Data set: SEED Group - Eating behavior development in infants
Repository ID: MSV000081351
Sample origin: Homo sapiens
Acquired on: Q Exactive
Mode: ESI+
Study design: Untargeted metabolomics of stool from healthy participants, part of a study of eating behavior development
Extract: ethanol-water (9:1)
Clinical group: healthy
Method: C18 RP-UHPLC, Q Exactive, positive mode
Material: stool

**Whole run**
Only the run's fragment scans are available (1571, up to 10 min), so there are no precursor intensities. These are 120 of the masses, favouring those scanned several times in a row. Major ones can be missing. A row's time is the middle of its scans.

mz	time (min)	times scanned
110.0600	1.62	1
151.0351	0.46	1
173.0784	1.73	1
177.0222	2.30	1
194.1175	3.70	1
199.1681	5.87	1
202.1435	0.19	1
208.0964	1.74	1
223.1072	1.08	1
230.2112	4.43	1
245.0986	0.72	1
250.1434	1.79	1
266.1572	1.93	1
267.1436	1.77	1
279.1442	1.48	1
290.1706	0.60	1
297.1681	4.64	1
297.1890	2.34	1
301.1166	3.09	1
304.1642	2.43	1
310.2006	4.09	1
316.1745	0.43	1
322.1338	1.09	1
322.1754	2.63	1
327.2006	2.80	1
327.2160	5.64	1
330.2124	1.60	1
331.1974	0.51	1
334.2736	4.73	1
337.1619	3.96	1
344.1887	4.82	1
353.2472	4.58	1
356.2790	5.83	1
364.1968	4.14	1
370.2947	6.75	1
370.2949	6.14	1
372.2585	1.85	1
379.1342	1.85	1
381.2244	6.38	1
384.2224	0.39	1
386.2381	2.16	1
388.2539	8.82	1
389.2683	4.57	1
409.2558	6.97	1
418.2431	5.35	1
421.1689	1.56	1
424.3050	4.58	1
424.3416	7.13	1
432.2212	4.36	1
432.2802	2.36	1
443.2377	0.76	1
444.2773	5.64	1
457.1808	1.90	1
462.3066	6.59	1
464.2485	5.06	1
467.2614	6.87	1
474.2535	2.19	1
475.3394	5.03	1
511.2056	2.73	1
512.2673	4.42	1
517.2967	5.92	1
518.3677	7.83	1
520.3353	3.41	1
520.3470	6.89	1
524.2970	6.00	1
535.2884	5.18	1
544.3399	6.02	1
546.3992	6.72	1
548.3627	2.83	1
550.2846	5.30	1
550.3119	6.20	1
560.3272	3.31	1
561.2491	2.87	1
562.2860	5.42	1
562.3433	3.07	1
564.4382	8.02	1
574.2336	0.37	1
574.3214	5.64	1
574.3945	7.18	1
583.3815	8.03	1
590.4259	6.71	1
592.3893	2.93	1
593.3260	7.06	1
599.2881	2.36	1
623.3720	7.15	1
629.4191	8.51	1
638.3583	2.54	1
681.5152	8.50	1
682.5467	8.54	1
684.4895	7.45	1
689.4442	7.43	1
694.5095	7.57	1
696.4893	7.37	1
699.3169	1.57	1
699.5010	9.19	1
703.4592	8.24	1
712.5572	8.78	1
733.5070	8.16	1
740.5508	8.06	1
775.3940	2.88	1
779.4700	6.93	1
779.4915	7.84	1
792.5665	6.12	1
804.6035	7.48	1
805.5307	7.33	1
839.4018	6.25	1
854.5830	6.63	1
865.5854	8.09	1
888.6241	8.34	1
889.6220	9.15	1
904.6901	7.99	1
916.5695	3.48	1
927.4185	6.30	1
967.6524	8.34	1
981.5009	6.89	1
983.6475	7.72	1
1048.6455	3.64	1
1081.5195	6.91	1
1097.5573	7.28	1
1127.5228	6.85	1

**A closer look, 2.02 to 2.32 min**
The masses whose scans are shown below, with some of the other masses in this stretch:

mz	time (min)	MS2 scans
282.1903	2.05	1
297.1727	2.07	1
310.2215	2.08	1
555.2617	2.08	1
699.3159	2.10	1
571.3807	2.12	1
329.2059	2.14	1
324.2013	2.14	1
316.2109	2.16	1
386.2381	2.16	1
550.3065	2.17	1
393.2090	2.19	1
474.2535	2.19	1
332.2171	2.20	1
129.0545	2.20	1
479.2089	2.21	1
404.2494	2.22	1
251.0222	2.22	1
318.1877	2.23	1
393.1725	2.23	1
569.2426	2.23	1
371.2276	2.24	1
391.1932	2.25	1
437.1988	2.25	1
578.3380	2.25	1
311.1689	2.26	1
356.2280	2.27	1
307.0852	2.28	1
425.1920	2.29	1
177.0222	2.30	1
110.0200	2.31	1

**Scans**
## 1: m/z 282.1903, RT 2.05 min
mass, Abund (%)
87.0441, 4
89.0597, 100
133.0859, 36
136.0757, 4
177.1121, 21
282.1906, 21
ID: [M+NH4]+ of C12H24O6, probably 18-Crown-6, C1COCCOCCOCCOCCOCCO1. (p = 0.79).
Chance of each structure for C12H24O6 [M+NH4]+:
18-Crown-6, C1COCCOCCOCCOCCOCCO1, p=79%
none of these, p=21%
Peak formulas, by exact mass:
89.0597 C4H9O2+
177.1121 C8H17O4+
282.1906 C12H28NO6+ (precursor)

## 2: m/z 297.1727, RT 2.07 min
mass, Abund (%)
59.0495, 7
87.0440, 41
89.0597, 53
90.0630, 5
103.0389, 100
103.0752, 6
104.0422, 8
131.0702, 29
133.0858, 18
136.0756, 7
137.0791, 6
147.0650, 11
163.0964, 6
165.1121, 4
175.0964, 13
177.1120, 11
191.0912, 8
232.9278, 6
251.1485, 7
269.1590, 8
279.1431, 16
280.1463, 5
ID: Low-mass fragments fit 136.0756 C8H10NO+, 103.0752 C5H11O2+, 89.0597 C4H9O2+, 87.0440 C4H7O2+, 59.0495 C3H7O+. Commonly read as 89.0597 (polyethylene glycol unit), though other structures fit. Formula candidates: C13H29O5S+, score 0.17. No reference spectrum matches.

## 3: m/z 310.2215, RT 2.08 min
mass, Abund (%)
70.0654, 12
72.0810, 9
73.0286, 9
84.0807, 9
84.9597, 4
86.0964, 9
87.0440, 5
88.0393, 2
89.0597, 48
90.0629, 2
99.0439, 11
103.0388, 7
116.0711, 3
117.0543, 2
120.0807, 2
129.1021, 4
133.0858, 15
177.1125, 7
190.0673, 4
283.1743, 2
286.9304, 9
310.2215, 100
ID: Best ion formula, uncertain: C14H32NO6+. This scan alone may not settle the call. (p = 0.78).
Peak formulas, by exact mass:
70.0654 C4H8N+
72.0810 C4H10N+
73.0286 C3H5O2+
84.0807 C5H10N+
86.0964 C5H12N+
87.0440 C4H7O2+
88.0393 C3H6NO2+
89.0597 C4H9O2+
99.0439 C5H7O2+
103.0388 C4H7O3+
116.0711 C5H10NO2+
120.0807 C8H10N+
177.1125 C8H17O4+
310.2215 C14H32NO6+ (precursor)

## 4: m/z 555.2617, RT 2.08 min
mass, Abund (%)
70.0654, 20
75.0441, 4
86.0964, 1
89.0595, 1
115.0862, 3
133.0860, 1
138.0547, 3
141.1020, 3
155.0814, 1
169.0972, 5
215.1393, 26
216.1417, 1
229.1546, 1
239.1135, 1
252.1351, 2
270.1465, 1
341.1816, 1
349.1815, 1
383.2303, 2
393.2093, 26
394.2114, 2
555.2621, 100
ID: Mass differences fit C6H10O5 to 393.2093. Low-mass fragments fit 169.0972 C8H13N2O2+, 141.1020 C7H13N2O+, 138.0547 C7H8NO2+, 115.0862 C5H11N2O+, 75.0441 C3H7O2+, 70.0654 C4H8N+. Commonly read as 70.0654 (proline immonium), though other structures fit. Formula candidates: C20H39N6O12+, score 0.09. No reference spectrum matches.

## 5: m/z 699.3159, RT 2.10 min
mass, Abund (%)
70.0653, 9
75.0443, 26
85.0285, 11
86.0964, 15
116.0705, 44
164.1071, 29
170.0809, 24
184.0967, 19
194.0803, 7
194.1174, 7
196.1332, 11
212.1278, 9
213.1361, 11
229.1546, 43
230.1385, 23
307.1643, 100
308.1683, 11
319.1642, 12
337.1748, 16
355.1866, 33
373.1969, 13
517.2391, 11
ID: Low-mass fragments fit 170.0809 C8H12NO3+, 164.1071 C10H14NO+, 116.0705 C5H10NO2+, 86.0964 C5H12N+, 85.0285 C4H5O2+, 75.0443 C3H7O2+, 70.0653 C4H8N+. Commonly read as 86.0964 (leucine or isoleucine immonium), though other structures fit. No formula scored well. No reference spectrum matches.

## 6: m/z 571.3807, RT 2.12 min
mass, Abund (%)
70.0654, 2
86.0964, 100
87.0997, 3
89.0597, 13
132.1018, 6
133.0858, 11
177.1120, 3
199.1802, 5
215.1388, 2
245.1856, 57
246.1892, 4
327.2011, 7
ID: Low-mass fragments fit 132.1018 C6H14NO2+, 89.0597 C4H9O2+, 86.0964 C5H12N+. Commonly read as 86.0964 (leucine or isoleucine immonium), though other structures fit. No formula scored well. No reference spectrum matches.

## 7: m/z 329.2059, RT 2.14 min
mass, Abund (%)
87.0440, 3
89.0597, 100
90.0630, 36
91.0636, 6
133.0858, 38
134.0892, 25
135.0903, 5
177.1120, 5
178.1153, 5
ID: Low-mass fragments fit 89.0597 C4H9O2+. Commonly read as 89.0597 (polyethylene glycol unit), though other structures fit. No formula scored well. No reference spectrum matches.

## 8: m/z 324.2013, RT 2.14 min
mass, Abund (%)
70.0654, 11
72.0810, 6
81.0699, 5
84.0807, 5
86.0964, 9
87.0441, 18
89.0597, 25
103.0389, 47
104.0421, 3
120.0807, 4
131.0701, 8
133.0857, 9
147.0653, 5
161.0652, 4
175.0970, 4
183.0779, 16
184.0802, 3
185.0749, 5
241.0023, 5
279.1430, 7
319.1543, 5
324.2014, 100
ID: [M+CH3CN+H]+ of C12H26O7; best candidate, uncertain: Hexaethylene glycol, OCCOCCOCCOCCOCCOCCO. Another ion of the same compound would help confirm this. (p = 0.52).
Peak formulas, by exact mass:
70.0654 C4H8N+
72.0810 C4H10N+
81.0699 C6H9+
84.0807 C5H10N+
86.0964 C5H12N+
87.0441 C4H7O2+
89.0597 C4H9O2+
103.0389 C4H7O3+
120.0807 C8H10N+
131.0701 C6H11O3+
147.0653 C6H11O4+
175.0970 C8H15O4+
279.1430 C12H23O7+
324.2014 C14H30NO7+ (precursor)

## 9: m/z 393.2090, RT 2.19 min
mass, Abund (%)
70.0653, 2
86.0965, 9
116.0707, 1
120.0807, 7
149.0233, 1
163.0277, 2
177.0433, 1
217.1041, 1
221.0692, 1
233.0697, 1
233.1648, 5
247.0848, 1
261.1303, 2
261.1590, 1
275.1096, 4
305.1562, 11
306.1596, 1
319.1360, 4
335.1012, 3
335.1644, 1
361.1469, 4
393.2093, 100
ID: Low-mass fragments fit 120.0807 C8H10N+, 116.0707 C5H10NO2+, 86.0965 C5H12N+, 70.0653 C4H8N+. Commonly read as 120.0807 (phenylalanine immonium), 86.0965 (leucine or isoleucine immonium), 70.0653 (proline immonium), though other structures fit. No formula scored well. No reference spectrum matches.

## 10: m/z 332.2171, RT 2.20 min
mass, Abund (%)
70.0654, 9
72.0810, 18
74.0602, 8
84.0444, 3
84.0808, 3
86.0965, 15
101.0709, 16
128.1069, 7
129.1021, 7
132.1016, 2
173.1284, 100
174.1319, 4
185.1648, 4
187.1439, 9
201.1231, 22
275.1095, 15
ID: C15H30N3O5+; most likely C15H29N3O5 as [M+H]+. No structure assigned. (p = 0.97).
Chance of each structure for C15H29N3O5 [M+H]+:
Thr-Val-Leu, CC(C)CC(NC(=O)C(NC(=O)C(N)C(C)O)C(C)C)C(=O)O, p=20%
Thr-Val-Ile, CCC(C)C(NC(=O)C(NC(=O)C(N)C(C)O)C(C)C)C(=O)O, p=14%
none of these, p=66%
Peak formulas, by exact mass:
70.0654 C4H8N+
72.0810 C4H10N+
74.0602 C3H8NO+
86.0965 C5H12N+
101.0709 C4H9N2O+
128.1069 C7H14NO+
129.1021 C6H13N2O+
173.1284 C8H17N2O2+
187.1439 C9H19N2O2+
201.1231 C9H17N2O3+

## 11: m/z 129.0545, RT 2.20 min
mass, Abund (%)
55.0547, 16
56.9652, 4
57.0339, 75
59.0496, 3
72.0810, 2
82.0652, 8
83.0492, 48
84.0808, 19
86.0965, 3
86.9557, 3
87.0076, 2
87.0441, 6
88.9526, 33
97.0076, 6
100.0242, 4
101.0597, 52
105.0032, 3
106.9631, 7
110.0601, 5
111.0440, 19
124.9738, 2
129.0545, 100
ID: Mass differences fit H2O to 111.0440, CO to 101.0597, CH2O2 to 83.0492, C2H2O3 to 55.0547. Low-mass fragments fit 111.0440 C6H7O2+, 101.0597 C5H9O2+, 87.0441 C4H7O2+, 83.0492 C5H7O+, 57.0339 C3H5O+, 55.0547 C4H7+. No formula scored well. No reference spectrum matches.

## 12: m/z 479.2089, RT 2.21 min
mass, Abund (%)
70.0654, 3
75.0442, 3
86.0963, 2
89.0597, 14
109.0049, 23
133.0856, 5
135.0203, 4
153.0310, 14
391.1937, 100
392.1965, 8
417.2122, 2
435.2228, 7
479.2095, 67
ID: C19H36NaO12+; most likely C19H36O12 as [M+Na]+. No structure assigned. Another ion of the same compound would help confirm this. (p = 0.90).
Peak formulas, by exact mass:
89.0597 C4H9O2+
391.1937 C16H32NaO9+
479.2095 C19H36NaO12+ (precursor)

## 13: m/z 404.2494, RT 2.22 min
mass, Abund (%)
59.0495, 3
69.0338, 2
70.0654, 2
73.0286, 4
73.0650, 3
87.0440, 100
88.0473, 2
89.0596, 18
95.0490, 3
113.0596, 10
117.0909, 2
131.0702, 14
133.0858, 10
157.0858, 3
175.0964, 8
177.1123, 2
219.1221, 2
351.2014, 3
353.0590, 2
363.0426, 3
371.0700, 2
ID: Best ion formula, uncertain: C16H38NO10+. Another ion of the same compound would help confirm this. (p = 0.72).
Peak formulas, by exact mass:
73.0286 C3H5O2+
87.0440 C4H7O2+
89.0596 C4H9O2+
113.0596 C6H9O2+
131.0702 C6H11O3+
175.0964 C8H15O4+

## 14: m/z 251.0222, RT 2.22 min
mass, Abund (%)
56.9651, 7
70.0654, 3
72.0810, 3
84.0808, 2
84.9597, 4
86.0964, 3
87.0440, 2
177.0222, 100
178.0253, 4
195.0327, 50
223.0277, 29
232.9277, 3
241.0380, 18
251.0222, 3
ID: Reads as calcium adduct ion (CaC10H11O5+). (p = 0.95)

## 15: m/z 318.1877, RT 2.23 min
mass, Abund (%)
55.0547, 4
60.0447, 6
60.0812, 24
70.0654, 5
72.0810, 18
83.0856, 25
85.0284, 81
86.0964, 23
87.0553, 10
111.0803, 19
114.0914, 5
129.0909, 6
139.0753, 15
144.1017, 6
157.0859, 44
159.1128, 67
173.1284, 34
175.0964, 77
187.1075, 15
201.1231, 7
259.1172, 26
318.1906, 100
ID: C15H28NO6+; most likely C15H27NO6 as [M+H]+. No structure assigned. (p = 0.75).
Peak formulas, by exact mass:
55.0547 C4H7+
60.0447 C2H6NO+
60.0812 C3H10N+
70.0654 C4H8N+
72.0810 C4H10N+
83.0856 C6H11+
85.0284 C4H5O2+
86.0964 C5H12N+
111.0803 C7H11O+
114.0914 C6H12NO+
129.0909 C7H13O2+
139.0753 C8H11O2+
144.1017 C7H14NO2+
157.0859 C8H13O3+
175.0964 C8H15O4+
259.1172 C12H19O6+
318.1906 C15H28NO6+ (precursor)

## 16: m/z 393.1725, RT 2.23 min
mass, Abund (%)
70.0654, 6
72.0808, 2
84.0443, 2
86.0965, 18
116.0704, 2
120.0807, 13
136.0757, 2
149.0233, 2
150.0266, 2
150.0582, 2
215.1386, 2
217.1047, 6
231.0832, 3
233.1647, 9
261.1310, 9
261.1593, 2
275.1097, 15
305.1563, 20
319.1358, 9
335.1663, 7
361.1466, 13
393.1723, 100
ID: Mass differences fit CH4O to 361.1466, C5H8O4 to 261.1310. Low-mass fragments fit 136.0757 C8H10NO+, 120.0807 C8H10N+, 116.0704 C5H10NO2+, 86.0965 C5H12N+, 84.0443 C4H6NO+, 72.0808 C4H10N+, 70.0654 C4H8N+. Commonly read as 120.0807 (phenylalanine immonium), 86.0965 (leucine or isoleucine immonium), 70.0654 (proline immonium), though other structures fit. No formula scored well. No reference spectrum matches.

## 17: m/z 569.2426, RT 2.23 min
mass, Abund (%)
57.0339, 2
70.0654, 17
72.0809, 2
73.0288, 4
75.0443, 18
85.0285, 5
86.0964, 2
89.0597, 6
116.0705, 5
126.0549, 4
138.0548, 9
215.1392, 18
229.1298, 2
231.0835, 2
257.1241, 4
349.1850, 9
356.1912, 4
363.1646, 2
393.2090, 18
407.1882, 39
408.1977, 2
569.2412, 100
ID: Low-mass fragments fit 138.0548 C7H8NO2+, 126.0549 C6H8NO2+, 116.0705 C5H10NO2+, 89.0597 C4H9O2+, 86.0964 C5H12N+, 85.0285 C4H5O2+, 75.0443 C3H7O2+, 73.0288 C3H5O2+, 72.0809 C4H10N+, 70.0654 C4H8N+, 57.0339 C3H5O+. Commonly read as 89.0597 (polyethylene glycol unit), 70.0654 (proline immonium), though other structures fit. No formula scored well. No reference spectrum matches.

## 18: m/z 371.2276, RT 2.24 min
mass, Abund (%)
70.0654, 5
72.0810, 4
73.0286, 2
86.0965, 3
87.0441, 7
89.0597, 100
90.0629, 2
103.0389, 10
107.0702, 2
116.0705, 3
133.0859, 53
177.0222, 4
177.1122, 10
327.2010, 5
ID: [M+H]+ of C16H34O9, probably Octaethylene glycol, OCCOCCOCCOCCOCCOCCOCCOCCO. (p = 0.90).
Chance of each structure for C16H34O9 [M+H]+:
Octaethylene glycol, OCCOCCOCCOCCOCCOCCOCCOCCO, p=90%
none of these, p=10%
Peak formulas, by exact mass:
87.0441 C4H7O2+
89.0597 C4H9O2+
103.0389 C4H7O3+
177.1122 C8H17O4+
327.2010 C14H31O8+

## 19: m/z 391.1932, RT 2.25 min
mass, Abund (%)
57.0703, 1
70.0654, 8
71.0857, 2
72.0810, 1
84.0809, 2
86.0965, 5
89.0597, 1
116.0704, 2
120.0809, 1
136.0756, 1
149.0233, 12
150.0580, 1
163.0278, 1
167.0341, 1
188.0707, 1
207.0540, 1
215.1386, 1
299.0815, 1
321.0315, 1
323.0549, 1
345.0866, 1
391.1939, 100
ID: Low-mass fragments fit 136.0756 C8H10NO+, 120.0809 C8H10N+, 116.0704 C5H10NO2+, 89.0597 C4H9O2+, 86.0965 C5H12N+, 84.0809 C5H10N+, 72.0810 C4H10N+, 71.0857 C5H11+, 70.0654 C4H8N+, 57.0703 C4H9+. Commonly read as 86.0965 (leucine or isoleucine immonium), 70.0654 (proline immonium), though other structures fit. No formula scored well. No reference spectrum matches.

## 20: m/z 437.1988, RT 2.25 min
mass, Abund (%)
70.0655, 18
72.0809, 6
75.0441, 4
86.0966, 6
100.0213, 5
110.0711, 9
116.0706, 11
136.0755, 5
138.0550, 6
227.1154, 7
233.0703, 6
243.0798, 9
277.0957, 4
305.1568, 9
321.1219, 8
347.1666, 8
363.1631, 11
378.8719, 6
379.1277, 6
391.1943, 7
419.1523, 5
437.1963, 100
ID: Mass differences fit CH2O2 to 391.1943, C5H8O4 to 305.1568. Low-mass fragments fit 138.0550 C7H8NO2+, 136.0755 C8H10NO+, 116.0706 C5H10NO2+, 110.0711 C5H8N3+, 86.0966 C5H12N+, 75.0441 C3H7O2+, 72.0809 C4H10N+, 70.0655 C4H8N+. Commonly read as 136.0755 (tyrosine immonium), 110.0711 (histidine immonium), 86.0966 (leucine or isoleucine immonium), though other structures fit. No formula scored well. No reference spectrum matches.

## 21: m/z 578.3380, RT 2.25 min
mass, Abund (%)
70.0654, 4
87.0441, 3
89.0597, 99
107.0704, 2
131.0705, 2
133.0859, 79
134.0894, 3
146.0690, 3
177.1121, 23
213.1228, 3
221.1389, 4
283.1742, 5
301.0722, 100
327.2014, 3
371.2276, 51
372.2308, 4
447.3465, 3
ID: Best ion formula, uncertain: C28H45N6O7+. What was isolated is the M+1 isotope of that ion. (p = 0.60)

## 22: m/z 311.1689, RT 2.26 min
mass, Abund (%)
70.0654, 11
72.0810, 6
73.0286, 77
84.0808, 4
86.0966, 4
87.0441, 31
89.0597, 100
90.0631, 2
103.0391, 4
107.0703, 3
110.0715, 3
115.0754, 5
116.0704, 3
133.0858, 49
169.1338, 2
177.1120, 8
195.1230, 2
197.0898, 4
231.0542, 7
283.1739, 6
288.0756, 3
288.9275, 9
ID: Low-mass fragments fit 89.0597 C4H9O2+, 87.0441 C4H7O2+, 73.0286 C3H5O2+, 72.0810 C4H10N+, 70.0654 C4H8N+. Commonly read as 89.0597 (polyethylene glycol unit), though other structures fit. No formula scored well. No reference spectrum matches.

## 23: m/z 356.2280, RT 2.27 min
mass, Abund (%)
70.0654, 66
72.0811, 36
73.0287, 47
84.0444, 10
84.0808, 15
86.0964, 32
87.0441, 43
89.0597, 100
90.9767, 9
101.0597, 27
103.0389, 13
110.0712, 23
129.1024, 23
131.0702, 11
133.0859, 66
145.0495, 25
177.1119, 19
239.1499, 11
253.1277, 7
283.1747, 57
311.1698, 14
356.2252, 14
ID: Best ion formula, uncertain: C15H34NO8+. Another ion of the same compound would help confirm this. (p = 0.85).
Peak formulas, by exact mass:
70.0654 C4H8N+
72.0811 C4H10N+
73.0287 C3H5O2+
84.0444 C4H6NO+
84.0808 C5H10N+
86.0964 C5H12N+
87.0441 C4H7O2+
89.0597 C4H9O2+
101.0597 C5H9O2+
103.0389 C4H7O3+
131.0702 C6H11O3+
145.0495 C6H9O4+
177.1119 C8H17O4+
253.1277 C10H21O7+
283.1747 C12H27O7+
311.1698 C13H27O8+
356.2252 C15H34NO8+ (precursor)

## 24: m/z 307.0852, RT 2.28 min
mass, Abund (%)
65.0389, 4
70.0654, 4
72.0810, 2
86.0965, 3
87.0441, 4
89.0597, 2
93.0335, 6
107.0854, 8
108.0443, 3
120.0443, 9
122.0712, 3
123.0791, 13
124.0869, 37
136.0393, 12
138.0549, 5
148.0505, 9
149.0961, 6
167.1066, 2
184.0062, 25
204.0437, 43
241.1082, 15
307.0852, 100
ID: [M+H]+ of C13H14N4O3S, probably Cc1cc(C)nc(NS(=O)(=O)c2ccc(NC=O)cc2)n1. (p = 0.72).
Chance of each structure for C13H14N4O3S [M+H]+:
Cc1cc(C)nc(NS(=O)(=O)c2ccc(NC=O)cc2)n1, p=72%
none of these, p=28%
Peak formulas, by exact mass:
65.0389 C5H5+
70.0654 C4H8N+
72.0810 C4H10N+
87.0441 C4H7O2+
93.0335 C6H5O+
107.0854 C8H11+
108.0443 C6H6NO+
120.0443 C7H6NO+
122.0712 C6H8N3+
123.0791 C6H9N3+•
124.0869 C6H10N3+
136.0393 C7H6NO2+
138.0549 C7H8NO2+
148.0505 C7H6N3O+
149.0961 C10H13O+
184.0062 C7H6NO3S+
204.0437 C6H10N3O3S+
241.1082 C13H13N4O+
307.0852 C13H15N4O3S+ (precursor)

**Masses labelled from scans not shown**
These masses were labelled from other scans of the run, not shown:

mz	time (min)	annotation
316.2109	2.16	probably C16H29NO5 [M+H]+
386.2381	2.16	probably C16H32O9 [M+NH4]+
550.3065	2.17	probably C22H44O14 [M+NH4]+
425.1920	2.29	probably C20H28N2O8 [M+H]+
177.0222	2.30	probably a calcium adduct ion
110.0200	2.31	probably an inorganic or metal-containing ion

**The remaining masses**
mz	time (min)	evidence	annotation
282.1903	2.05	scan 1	likely 18-Crown-6, C12H24O6 [M+NH4]+, usually a lab contaminant
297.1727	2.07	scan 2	no label
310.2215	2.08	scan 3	tentatively C14H32NO6+
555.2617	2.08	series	probably a PEG-type polymer or detergent, one of a series 44.026 Da apart in neutral mass
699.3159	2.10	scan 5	no label
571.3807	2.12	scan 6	no label
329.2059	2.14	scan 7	no label
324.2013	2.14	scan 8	tentatively Hexaethylene glycol, C12H26O7 [M+CH3CN+H]+, usually a lab contaminant
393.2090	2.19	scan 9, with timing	probably [M+Na]+ of the molecule that gives 371.2276 (likely Octaethylene glycol), usually a lab contaminant
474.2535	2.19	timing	probably [M+NH4]+ of the molecule that gives 479.2089 (C19H36O12)
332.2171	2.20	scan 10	probably C15H29N3O5 [M+H]+
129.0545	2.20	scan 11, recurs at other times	no label (perhaps background, or a peak's tail)
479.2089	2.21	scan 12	probably C19H36O12 [M+Na]+
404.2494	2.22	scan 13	tentatively C16H38NO10+
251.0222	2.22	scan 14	probably a calcium adduct ion
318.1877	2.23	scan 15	probably C15H27NO6 [M+H]+
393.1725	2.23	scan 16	no label
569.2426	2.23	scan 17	no label
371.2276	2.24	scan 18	likely Octaethylene glycol, C16H34O9 [M+H]+, usually a lab contaminant
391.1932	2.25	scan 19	no label
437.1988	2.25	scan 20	no label
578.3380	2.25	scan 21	perhaps an isotope peak of C28H45N6O7+
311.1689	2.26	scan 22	no label
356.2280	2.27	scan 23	tentatively C15H34NO8+
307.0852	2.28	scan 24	likely Cc1cc(C)nc(NS(=O)(=O)c2ccc(NC=O)cc2)n1, C13H14N4O3S [M+H]+

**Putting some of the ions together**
- At 2.21 min, 2 masses probably come from one molecule, C19H36O12: 479.2089 [M+Na]+ and 474.2535 [M+NH4]+.
- At 2.24 min, 2 masses probably come from one molecule, likely Octaethylene glycol (C16H34O9), usually a lab contaminant: 371.2276 [M+H]+ and 393.2090 [M+Na]+.